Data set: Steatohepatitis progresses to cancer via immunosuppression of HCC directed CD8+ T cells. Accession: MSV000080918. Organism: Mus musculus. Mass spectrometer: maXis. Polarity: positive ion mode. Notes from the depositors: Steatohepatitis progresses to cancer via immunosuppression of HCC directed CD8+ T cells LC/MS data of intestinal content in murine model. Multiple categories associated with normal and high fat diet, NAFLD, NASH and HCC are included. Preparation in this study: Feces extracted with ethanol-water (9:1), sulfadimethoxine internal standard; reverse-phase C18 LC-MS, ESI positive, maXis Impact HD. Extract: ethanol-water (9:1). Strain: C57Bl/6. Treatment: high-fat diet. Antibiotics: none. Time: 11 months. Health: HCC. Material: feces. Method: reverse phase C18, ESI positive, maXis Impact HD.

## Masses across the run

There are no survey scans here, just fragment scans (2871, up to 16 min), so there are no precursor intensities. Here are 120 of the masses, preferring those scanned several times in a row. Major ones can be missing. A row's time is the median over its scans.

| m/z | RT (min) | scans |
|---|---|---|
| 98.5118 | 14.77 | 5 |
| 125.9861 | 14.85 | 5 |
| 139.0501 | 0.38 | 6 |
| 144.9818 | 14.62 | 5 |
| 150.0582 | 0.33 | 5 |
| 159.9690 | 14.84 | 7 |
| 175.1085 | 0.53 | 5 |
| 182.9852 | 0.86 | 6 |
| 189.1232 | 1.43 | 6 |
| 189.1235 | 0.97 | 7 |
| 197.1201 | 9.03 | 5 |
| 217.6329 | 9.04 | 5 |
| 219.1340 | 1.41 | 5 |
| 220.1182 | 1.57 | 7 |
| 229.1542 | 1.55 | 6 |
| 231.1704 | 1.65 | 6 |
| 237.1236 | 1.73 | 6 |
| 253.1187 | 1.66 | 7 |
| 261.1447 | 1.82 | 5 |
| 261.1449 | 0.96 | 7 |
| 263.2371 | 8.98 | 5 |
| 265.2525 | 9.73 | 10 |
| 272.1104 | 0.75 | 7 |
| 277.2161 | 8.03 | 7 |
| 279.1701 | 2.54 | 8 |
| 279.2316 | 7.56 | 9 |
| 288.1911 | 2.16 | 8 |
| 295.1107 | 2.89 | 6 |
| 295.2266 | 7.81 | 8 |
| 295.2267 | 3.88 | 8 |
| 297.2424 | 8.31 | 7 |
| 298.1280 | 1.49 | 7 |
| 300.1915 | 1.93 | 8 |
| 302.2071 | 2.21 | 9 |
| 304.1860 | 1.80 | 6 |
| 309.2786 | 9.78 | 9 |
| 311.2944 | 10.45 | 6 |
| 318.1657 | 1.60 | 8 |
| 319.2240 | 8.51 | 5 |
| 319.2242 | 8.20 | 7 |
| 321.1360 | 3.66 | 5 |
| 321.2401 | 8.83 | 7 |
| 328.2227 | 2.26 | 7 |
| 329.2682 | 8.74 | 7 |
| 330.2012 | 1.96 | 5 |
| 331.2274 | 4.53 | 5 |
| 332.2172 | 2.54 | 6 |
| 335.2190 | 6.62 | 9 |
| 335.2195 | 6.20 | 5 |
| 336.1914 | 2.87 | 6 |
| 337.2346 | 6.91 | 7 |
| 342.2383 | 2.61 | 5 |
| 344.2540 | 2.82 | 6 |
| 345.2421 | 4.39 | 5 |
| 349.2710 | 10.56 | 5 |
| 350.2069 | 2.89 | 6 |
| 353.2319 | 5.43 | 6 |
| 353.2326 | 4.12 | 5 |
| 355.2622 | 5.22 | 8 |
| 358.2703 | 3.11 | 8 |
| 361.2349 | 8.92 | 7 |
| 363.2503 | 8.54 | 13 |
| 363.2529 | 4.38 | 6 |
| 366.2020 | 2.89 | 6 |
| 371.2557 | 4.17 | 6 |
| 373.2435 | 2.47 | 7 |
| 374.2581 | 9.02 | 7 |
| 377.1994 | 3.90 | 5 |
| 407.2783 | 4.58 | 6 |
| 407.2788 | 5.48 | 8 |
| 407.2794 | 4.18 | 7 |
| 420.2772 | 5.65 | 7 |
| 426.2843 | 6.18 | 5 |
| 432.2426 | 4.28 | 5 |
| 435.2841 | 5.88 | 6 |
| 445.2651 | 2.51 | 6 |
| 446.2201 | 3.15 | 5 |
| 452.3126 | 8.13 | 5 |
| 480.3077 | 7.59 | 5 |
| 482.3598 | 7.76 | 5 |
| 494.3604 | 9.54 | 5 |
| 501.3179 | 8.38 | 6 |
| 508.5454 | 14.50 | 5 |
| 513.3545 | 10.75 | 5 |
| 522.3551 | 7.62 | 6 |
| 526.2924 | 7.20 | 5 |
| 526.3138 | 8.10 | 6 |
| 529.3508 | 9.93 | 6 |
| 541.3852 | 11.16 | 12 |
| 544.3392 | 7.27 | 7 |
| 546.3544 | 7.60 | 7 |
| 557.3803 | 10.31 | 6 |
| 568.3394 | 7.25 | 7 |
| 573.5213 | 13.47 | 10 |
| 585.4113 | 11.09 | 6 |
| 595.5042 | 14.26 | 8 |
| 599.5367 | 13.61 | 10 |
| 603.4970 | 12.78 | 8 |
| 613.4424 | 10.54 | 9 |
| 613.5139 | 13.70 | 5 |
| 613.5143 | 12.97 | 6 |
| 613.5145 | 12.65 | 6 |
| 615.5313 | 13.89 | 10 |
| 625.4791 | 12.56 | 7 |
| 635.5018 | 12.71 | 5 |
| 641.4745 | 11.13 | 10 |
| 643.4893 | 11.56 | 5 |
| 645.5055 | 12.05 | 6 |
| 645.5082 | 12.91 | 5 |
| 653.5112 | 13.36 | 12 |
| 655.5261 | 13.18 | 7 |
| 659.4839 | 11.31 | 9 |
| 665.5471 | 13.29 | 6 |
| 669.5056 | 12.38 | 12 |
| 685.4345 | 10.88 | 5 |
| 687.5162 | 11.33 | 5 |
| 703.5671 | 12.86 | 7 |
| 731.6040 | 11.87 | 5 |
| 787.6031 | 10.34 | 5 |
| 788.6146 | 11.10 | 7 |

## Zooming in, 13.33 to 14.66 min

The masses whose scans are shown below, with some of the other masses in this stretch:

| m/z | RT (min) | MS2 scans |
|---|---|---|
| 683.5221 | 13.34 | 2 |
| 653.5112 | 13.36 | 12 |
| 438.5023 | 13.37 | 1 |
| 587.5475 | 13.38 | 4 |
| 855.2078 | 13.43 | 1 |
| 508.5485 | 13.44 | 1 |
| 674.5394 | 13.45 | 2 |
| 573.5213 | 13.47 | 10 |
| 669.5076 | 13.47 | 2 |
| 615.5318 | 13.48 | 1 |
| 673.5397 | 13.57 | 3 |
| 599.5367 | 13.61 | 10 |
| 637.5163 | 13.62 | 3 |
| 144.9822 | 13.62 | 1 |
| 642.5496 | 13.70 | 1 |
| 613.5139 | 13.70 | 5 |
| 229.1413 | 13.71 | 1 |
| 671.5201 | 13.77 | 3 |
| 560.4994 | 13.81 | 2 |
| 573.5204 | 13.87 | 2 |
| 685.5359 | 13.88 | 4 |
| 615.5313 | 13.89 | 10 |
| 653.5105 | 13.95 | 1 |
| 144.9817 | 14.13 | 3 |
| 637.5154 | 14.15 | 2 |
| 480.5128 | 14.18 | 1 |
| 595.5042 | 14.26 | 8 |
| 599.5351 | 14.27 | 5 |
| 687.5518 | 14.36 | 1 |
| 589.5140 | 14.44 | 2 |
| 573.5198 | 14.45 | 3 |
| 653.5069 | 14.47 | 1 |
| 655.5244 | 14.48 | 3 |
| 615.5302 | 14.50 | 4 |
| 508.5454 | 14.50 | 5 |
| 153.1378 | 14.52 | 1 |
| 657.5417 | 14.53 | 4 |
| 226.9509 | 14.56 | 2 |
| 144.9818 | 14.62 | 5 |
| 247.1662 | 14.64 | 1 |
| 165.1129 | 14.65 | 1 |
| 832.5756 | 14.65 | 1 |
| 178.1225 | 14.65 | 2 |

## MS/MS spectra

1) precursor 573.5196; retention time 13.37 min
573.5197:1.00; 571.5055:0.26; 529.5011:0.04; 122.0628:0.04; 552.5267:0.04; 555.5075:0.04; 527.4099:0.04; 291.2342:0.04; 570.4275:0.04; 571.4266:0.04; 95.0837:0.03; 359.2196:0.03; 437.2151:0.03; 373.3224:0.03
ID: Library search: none. Candidate ion formulas, none certain: C33H69N2O5+ 0.40. Neutral losses: H2O to 555.5075.

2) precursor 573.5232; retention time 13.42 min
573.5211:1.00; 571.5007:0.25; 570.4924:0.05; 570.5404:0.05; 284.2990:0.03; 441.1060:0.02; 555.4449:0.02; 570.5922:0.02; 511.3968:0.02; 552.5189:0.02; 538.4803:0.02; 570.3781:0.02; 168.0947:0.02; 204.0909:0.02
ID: Ion formula probably C38H69O3+. Another ion of the same compound would help confirm this.

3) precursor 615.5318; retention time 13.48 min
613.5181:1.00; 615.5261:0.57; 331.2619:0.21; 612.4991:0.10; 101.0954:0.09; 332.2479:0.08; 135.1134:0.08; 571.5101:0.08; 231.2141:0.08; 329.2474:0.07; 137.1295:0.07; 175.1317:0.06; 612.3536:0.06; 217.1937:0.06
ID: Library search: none. Candidate ion formulas, none certain: C40H71O4+ 0.16.

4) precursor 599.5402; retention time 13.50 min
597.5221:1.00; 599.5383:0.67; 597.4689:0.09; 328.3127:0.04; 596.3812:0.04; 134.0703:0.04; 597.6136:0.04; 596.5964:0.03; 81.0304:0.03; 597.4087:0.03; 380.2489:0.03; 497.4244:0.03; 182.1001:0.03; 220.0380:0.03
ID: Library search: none. Candidate ion formulas, none certain: C40H71O3+ 0.46.

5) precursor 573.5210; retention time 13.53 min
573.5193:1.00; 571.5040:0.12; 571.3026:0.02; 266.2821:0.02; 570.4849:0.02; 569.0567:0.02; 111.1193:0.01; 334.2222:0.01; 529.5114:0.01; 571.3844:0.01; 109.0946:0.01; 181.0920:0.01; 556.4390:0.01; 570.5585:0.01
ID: Ion formula probably C36H70NaO3+. Another ion of the same compound would help confirm this.

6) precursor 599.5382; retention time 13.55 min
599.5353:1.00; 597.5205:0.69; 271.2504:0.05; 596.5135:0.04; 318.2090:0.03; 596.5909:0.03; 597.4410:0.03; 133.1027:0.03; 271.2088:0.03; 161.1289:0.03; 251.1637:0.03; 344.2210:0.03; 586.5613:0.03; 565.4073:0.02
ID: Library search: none. Candidate ion formulas, none certain: C40H71O3+ 0.25.

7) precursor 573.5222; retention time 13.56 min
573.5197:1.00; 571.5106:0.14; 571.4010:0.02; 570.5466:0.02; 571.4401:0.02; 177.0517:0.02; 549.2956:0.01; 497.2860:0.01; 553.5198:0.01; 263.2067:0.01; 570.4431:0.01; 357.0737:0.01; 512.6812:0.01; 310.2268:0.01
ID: Ion formula probably C36H70NaO3+. Another ion of the same compound would help confirm this.

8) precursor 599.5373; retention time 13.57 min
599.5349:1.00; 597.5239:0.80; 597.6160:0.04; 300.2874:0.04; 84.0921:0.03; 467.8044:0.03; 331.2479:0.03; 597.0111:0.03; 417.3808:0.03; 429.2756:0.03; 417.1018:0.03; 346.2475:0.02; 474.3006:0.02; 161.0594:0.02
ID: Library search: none. Candidate ion formulas, none certain: C40H71O3+ 0.14.

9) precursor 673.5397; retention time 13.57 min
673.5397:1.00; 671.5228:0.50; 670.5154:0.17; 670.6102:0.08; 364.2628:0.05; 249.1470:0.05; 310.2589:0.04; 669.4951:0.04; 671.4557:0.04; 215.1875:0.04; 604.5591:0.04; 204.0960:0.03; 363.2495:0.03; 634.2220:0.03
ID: Ion formula probably C42H73O6+.

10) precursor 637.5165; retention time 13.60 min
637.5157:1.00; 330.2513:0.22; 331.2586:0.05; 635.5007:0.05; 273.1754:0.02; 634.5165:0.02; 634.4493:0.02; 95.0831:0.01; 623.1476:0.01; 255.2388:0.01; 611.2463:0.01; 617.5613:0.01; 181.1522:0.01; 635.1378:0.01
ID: Ion formula probably C40H70NaO4+. Another ion of the same compound would help confirm this. (p = 0.75).
Peaks:
331.2586 C20H36NaO2+
637.5157 precursor

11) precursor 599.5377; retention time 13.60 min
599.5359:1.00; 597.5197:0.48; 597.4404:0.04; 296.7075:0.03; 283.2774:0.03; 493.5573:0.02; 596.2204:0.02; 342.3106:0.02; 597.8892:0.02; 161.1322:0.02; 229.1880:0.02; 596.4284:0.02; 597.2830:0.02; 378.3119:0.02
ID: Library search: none. Candidate ion formulas, none certain: C40H71O3+ 0.24.

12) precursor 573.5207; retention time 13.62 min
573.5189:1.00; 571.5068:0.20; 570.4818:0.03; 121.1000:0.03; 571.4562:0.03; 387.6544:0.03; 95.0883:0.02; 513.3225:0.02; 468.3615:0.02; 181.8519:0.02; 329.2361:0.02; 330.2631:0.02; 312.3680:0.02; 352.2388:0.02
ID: Ion formula probably C36H70NaO3+. Another ion of the same compound would help confirm this.

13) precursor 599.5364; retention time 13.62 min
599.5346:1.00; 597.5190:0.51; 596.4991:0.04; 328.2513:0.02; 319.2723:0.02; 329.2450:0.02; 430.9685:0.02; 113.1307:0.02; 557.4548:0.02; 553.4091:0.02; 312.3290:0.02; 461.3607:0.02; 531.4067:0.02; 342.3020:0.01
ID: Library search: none. Candidate ion formulas, none certain: C35H71N2O5+ 0.18.

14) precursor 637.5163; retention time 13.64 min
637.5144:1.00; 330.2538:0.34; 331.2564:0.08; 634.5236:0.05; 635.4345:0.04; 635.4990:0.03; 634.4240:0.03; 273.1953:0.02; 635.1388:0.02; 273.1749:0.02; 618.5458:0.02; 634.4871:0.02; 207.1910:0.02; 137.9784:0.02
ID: Ion formula probably C40H70NaO4+. Another ion of the same compound would help confirm this. (p = 0.80).
Peaks:
330.2538 C22H34O2+•
637.5144 precursor

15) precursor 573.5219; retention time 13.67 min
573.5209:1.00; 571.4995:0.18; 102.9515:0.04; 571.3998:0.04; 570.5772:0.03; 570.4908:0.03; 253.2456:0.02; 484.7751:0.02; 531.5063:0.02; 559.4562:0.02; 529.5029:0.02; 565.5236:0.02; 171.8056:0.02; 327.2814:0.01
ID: Ion formula probably C36H70NaO3+. Another ion of the same compound would help confirm this.

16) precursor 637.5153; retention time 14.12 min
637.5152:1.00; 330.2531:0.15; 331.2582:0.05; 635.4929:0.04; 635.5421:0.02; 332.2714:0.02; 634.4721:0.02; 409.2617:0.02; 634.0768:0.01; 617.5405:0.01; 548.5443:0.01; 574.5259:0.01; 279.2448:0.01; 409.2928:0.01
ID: Ion formula probably C40H70NaO4+. Another ion of the same compound would help confirm this. (p = 0.71).
Peaks:
332.2714 C22H36O2+•
637.5152 precursor

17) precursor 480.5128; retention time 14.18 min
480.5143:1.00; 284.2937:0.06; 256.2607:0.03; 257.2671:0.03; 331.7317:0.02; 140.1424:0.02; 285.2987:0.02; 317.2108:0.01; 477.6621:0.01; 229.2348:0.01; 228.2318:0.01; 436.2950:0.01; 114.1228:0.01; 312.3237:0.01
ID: Ion formula probably C32H66NO+.

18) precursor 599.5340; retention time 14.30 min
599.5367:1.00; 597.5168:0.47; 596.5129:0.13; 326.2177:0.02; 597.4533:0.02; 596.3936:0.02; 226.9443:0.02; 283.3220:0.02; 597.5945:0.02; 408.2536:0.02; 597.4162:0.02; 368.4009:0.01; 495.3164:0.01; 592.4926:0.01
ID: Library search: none. Candidate ion formulas, none certain: C35H71N2O5+ 0.09.

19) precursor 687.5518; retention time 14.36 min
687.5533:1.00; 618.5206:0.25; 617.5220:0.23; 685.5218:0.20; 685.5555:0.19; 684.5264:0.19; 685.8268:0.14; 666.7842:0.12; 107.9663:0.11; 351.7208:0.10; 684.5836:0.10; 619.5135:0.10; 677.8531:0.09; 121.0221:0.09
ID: Likely inorganic or metal-containing ion. (p = 0.65)

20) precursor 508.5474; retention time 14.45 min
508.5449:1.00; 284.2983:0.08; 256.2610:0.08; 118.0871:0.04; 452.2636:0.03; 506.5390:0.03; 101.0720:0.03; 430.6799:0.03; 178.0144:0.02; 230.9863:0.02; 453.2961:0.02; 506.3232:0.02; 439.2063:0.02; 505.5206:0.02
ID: Ion formula probably C34H70NO+. This scan alone may not settle the call.

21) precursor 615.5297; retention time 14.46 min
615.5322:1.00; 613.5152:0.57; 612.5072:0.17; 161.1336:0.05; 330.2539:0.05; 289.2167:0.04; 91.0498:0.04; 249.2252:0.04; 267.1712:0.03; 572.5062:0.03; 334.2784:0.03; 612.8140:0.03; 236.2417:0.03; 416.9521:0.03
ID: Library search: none. Candidate ion formulas, none certain: C35H71N2O6+ 0.21.

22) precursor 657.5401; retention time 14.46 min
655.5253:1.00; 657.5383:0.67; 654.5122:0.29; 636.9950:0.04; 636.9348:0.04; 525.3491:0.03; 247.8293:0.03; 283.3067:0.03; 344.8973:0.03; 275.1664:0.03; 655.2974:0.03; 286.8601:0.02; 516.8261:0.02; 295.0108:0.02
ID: Ion formula probably C40H74NaO5+. This scan alone may not settle the call.

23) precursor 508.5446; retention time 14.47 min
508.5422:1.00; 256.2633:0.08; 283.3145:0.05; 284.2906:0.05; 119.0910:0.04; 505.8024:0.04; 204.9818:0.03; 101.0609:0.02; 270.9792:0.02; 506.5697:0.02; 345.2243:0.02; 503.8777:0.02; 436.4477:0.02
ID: Ion formula probably C34H70NO+.

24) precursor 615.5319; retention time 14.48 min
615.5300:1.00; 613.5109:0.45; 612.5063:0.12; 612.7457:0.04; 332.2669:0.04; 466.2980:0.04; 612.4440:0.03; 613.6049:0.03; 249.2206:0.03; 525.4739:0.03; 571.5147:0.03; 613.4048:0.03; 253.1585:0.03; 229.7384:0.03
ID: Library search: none. Candidate ion formulas, none certain: C35H71N2O6+ 0.09.

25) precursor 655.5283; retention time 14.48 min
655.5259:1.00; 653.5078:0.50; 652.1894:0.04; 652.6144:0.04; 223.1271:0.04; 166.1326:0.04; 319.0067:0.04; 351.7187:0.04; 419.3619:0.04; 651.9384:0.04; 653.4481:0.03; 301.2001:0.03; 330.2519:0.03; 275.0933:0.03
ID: Ion formula probably C40H72NaO5+. This scan alone may not settle the call.

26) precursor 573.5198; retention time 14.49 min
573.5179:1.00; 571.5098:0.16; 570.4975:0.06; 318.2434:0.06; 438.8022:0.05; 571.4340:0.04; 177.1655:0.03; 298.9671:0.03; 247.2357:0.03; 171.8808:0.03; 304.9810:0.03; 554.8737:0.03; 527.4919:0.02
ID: Ion formula probably C36H70NaO3+. Another ion of the same compound would help confirm this.

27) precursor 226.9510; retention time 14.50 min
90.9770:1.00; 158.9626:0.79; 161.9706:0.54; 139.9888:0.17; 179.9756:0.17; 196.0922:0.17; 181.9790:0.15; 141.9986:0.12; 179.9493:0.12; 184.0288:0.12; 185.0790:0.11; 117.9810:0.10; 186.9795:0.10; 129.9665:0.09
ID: Likely salt cluster ion. (p = 0.65)

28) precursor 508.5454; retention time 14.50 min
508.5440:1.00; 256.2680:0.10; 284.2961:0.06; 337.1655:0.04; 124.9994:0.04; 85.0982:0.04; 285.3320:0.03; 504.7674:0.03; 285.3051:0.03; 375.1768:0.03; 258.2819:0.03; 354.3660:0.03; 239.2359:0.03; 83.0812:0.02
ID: Ion formula probably C34H70NO+. This scan alone may not settle the call.

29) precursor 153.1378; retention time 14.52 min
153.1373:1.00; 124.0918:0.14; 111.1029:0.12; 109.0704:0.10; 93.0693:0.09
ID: Ion formula probably C9H17N2+. This scan alone may not settle the call.

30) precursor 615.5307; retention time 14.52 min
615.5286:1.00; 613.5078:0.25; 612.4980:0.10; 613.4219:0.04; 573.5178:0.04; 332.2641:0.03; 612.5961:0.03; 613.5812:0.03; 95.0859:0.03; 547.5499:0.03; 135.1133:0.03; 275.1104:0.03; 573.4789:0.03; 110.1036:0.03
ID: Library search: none. Formula: undetermined. Neutral losses: C2H2O to 573.5178. Small ions: 95.0859 C7H11+.

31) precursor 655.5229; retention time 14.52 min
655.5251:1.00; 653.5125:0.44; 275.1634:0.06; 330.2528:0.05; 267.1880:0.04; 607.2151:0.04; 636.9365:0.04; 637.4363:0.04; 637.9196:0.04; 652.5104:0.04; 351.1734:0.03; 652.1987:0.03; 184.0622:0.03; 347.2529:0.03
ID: Ion formula probably C40H72NaO5+. This scan alone may not settle the call.

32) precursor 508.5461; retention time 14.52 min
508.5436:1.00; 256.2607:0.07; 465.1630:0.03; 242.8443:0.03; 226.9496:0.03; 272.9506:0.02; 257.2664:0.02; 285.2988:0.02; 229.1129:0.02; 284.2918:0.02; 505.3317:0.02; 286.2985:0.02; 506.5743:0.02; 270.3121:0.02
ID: Ion formula probably C34H70NO+.

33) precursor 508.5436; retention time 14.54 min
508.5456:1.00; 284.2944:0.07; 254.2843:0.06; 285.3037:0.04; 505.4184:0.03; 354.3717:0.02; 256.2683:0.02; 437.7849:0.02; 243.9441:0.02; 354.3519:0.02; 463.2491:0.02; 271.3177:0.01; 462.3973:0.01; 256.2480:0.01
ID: Ion formula probably C34H70NO+.

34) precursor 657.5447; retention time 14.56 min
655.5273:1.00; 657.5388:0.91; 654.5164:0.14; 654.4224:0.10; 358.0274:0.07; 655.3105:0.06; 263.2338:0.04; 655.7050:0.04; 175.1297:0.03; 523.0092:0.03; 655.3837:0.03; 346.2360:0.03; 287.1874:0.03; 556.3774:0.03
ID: Ion formula probably C40H74NaO5+. This scan alone may not settle the call.

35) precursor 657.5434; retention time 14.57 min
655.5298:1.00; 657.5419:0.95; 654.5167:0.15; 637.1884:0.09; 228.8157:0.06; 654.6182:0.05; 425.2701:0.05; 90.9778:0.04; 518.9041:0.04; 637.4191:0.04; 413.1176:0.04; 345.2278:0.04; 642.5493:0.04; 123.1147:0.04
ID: Ion formula probably C40H74NaO5+. This scan alone may not settle the call.

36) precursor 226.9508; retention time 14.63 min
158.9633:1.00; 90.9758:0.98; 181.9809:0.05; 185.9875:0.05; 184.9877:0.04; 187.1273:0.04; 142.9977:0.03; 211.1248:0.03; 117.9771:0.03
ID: Likely salt cluster ion. (p = 0.80)

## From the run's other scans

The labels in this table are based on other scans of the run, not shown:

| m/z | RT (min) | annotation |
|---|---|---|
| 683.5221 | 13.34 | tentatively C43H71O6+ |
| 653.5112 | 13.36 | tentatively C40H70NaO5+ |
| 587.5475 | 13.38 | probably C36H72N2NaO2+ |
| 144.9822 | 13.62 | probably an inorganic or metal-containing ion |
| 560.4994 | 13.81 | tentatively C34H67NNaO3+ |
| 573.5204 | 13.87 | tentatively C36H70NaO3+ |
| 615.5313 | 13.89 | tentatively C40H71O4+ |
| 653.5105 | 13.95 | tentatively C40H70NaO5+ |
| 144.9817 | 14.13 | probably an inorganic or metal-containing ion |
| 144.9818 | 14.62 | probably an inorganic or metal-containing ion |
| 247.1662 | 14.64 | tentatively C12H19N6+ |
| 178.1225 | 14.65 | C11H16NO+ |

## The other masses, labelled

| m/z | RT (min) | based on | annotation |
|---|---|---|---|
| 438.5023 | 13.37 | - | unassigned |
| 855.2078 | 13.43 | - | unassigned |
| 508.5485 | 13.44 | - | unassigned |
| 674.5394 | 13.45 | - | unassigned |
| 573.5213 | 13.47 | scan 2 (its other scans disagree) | tentatively C38H69O3+ |
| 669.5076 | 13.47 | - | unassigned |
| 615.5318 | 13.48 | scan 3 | unassigned |
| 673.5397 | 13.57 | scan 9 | tentatively C42H73O6+ |
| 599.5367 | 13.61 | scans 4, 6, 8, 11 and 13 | unassigned |
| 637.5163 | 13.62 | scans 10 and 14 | tentatively C40H70NaO4+ |
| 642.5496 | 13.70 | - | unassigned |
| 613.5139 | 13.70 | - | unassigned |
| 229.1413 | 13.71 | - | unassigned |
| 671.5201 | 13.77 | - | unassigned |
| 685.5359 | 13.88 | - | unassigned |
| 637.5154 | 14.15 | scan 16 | tentatively C40H70NaO4+ |
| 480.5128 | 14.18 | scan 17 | tentatively C32H66NO+ |
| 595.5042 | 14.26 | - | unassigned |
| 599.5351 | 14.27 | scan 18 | unassigned |
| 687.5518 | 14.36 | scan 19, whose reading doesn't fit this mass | unassigned |
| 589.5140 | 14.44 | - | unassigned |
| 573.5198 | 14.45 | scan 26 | tentatively C36H70NaO3+ |
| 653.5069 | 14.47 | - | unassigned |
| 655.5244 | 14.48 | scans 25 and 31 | tentatively C40H72NaO5+ |
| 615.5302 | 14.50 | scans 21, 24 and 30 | unassigned |
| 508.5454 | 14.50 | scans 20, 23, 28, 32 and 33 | tentatively C34H70NO+ |
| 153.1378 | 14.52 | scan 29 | tentatively C9H17N2+ |
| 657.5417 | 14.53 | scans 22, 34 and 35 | tentatively C40H74NaO5+ |
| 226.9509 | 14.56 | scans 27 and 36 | probably a salt cluster ion |
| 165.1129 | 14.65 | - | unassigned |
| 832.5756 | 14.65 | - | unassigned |